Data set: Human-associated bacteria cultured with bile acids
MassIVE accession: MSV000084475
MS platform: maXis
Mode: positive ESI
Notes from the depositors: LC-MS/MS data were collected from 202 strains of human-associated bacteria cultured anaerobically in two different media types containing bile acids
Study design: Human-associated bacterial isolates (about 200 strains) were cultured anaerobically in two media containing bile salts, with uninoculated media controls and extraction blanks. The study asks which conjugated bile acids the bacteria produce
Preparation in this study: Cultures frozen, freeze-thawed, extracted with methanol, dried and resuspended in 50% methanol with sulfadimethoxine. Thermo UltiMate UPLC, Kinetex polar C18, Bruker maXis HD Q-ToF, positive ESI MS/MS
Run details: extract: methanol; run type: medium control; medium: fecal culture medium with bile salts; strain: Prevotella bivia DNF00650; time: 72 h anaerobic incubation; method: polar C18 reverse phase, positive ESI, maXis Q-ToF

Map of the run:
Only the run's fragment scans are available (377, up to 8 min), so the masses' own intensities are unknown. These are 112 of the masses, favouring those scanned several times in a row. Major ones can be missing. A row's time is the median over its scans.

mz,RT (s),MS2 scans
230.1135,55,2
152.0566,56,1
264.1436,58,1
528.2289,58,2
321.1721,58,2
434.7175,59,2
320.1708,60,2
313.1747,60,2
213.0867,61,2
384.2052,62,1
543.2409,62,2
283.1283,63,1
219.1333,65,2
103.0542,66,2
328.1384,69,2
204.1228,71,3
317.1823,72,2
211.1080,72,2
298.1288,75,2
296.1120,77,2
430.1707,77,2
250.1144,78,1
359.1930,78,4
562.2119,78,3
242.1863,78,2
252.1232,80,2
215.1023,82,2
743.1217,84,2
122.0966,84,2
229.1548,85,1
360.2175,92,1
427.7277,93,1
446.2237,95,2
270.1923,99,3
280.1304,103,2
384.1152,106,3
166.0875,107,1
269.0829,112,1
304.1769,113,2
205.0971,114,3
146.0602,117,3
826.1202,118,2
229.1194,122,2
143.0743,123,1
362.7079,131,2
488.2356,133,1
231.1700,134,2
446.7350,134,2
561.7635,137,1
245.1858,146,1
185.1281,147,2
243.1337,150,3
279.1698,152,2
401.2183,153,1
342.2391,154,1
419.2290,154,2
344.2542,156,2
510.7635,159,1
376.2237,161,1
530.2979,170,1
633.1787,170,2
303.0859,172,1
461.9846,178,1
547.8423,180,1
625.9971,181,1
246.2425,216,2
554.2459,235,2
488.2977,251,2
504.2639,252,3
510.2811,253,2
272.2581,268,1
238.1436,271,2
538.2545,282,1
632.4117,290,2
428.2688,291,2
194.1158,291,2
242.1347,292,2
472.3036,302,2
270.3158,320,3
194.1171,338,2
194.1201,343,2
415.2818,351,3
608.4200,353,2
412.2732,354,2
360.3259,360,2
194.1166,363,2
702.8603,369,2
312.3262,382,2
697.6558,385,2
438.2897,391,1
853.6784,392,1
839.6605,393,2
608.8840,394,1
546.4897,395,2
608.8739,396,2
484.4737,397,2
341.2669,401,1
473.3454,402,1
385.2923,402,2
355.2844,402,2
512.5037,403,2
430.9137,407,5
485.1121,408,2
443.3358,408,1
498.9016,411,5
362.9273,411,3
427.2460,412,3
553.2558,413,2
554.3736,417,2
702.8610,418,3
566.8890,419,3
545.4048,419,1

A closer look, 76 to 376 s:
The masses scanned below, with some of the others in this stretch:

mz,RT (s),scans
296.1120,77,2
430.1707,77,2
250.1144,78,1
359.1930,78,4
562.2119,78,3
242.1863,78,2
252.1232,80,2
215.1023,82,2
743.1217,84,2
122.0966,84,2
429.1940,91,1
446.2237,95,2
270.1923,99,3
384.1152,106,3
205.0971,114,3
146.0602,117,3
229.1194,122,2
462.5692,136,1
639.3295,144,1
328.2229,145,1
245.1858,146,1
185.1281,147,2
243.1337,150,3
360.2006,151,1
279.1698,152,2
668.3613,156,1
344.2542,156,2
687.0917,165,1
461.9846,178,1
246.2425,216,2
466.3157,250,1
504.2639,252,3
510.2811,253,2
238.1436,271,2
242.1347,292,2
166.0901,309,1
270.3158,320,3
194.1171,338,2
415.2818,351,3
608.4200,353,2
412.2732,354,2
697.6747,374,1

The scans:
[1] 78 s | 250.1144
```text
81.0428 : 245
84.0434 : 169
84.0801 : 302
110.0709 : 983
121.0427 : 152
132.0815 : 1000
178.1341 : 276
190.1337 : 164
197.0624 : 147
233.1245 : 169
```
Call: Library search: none. Formula: undetermined. By mass alone: 110.0709 C5H8N3+, 84.0801 C5H10N+. Commonly read as 110.0709 (histidine immonium), 84.0801 (lysine or pipecolate immonium), though other structures fit.

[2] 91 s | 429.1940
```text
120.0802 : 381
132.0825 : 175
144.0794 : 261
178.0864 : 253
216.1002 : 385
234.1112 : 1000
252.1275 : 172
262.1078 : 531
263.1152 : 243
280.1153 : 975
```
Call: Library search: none. Formula: undetermined. By mass alone: 120.0802 C8H10N+. Commonly read as 120.0802 (phenylalanine immonium), though other structures fit.

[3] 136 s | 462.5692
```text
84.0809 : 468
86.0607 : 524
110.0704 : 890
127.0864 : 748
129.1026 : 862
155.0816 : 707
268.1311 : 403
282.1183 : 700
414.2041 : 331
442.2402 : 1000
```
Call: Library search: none. Formula: undetermined. By mass alone: 129.1026 C6H13N2O+, 110.0704 C5H8N3+, 86.0607 C4H8NO+, 84.0809 C5H10N+. Commonly read as 110.0704 (histidine immonium), 84.0809 (lysine or pipecolate immonium), though other structures fit.

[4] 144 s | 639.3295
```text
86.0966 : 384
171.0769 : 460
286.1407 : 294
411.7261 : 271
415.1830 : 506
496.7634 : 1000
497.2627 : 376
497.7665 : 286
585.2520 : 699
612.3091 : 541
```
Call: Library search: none. Formula: undetermined. By mass alone: 86.0966 C5H12N+. Commonly read as 86.0966 (leucine or isoleucine immonium), though other structures fit.

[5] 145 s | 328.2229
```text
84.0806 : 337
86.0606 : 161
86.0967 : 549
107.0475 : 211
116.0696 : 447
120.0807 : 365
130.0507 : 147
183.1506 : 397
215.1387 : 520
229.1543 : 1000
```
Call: Fragment formulas: 229.1543 C11H21N2O3+, 215.1387 C10H19N2O3+, 86.0967 C5H12N+. Tentative composition C16H30N3O4+. (p = 0.57).
Ranked candidates for C16H29N3O4 [M+H]+:
Diprotin B, CC(C)CC(NC(=O)C1CCCN1C(=O)C(N)C(C)C)C(=O)O, p=7%
Ile-Val-Pro, CCC(C)C(N)C(=O)NC(C(=O)N1CCCC1C(=O)O)C(C)C, p=4%
none of these, p=89%

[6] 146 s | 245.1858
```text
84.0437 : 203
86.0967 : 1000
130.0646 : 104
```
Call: Assigned ions: 130.0646 C9H8N+, 86.0967 C5H12N+, 84.0437 C4H6NO+. Likely H-Ile-Leu-OH, CCC(C)C(N)C(=O)NC(CC(C)C)C(=O)O or a close isomer (C12H24N2O3, [M+H]+). (p = 0.72) Likely class: Carboxylic acids and derivatives.

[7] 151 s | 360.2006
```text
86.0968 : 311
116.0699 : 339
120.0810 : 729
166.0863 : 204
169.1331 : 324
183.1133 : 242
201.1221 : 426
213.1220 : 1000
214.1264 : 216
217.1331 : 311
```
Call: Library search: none. Formula: undetermined. By mass alone: 120.0810 C8H10N+, 116.0699 C5H10NO2+, 86.0968 C5H12N+. Commonly read as 120.0810 (phenylalanine immonium), 86.0968 (leucine or isoleucine immonium), though other structures fit.

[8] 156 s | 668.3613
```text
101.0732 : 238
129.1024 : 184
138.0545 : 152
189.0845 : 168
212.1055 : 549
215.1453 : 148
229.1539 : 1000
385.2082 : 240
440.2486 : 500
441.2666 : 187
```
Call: Likely formula C30H49N7O10 ([M+H]+, ion C30H50N7O10+). (p = 0.82) Likely class: Peptidomimetics. A better scan would help confirm this.

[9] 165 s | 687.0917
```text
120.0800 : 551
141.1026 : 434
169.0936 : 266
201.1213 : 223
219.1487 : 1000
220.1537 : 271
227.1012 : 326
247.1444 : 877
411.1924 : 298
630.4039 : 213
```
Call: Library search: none. Formula: undetermined. By mass alone: 141.1026 C7H13N2O+, 120.0800 C8H10N+. Commonly read as 120.0800 (phenylalanine immonium), though other structures fit.

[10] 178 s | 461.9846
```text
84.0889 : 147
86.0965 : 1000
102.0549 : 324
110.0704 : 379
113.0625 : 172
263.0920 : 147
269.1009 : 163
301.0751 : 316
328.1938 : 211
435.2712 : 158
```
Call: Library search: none. Formula: undetermined. By mass alone: 110.0704 C5H8N3+, 102.0549 C4H8NO2+, 86.0965 C5H12N+. Commonly read as 110.0704 (histidine immonium), 86.0965 (leucine or isoleucine immonium), though other structures fit.

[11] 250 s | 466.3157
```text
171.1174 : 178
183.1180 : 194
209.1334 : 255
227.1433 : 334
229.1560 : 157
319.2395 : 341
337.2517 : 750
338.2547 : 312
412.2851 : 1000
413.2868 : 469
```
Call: Assigned ions: 412.2851 C26H38NO3+, 337.2517 C24H33O+, 227.1433 C16H19O+, 209.1334 C16H17+. [M+H]+ of C26H43NO6, probably glycocholic acid, CC(CCC(=O)NCC(=O)O)C1CCC2C3C(O)CC4CC(O)CCC4(C)C3CC(O)C12C. (p = 0.86). Likely class: Steroids and steroid derivatives.
Ranked candidates for C26H43NO6 [M+H]+:
glycocholic acid, CC(CCC(=O)NCC(=O)O)C1CCC2C3C(O)CC4CC(O)CCC4(C)C3CC(O)C12C, p=86%
none of these, p=14%

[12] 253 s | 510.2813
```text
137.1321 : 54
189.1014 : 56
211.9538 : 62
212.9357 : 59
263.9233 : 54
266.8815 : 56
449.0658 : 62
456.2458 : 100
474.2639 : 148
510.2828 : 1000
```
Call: Comes out with scan 11, and together they fit one molecule, C26H43NO6, as [M+H]+ there and [M+2Na-H]+ here. From this scan alone: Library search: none. Formula: undetermined. By mass alone: 137.1321 C10H17+.

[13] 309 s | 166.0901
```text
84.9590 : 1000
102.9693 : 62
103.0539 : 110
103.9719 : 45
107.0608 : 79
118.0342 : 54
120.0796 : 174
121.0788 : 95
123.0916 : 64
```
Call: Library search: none. Formula: undetermined.

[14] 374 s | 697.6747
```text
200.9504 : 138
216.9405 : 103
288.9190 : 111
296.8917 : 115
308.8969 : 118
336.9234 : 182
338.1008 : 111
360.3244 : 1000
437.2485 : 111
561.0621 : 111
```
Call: Likely inorganic or metal-containing ion. (p = 0.65)

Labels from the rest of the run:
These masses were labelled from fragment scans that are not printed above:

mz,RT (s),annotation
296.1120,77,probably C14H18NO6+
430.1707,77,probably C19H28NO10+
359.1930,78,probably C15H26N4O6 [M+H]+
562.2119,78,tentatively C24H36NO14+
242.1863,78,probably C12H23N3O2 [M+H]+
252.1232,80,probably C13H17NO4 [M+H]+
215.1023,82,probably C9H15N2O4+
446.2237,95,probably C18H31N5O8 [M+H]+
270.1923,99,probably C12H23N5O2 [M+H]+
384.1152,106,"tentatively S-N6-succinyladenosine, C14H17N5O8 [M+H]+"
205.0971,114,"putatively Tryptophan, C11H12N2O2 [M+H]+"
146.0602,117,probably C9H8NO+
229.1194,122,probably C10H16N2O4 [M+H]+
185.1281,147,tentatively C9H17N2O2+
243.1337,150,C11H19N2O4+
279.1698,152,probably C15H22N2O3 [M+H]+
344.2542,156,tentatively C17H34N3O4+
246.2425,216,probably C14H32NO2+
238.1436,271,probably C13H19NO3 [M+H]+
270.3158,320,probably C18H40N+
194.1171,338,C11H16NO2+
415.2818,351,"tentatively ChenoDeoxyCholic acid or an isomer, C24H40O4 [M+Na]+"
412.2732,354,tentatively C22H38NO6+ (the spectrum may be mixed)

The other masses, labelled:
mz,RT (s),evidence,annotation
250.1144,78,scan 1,unknown
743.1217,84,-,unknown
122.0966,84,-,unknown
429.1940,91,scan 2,unknown
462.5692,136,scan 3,unknown
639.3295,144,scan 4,unknown
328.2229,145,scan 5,tentatively C16H30N3O4+
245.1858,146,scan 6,"likely H-Ile-Leu-OH or an isomer, C12H24N2O3 [M+H]+"
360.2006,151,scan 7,unknown
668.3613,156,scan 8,probably C30H49N7O10 [M+H]+
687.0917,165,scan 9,unknown
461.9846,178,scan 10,unknown
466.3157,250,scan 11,"likely glycocholic acid, C26H43NO6 [M+H]+"
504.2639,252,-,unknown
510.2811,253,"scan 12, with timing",probably [M+2Na-H]+ of the molecule that gives 466.3157 (likely glycocholic acid)
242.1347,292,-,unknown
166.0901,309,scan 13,unknown
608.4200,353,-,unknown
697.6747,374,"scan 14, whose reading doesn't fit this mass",unknown

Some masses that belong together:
- At 250 s, 2 masses probably come from one molecule, likely glycocholic acid (C26H43NO6): 466.3157 [M+H]+ and 510.2811 [M+2Na-H]+.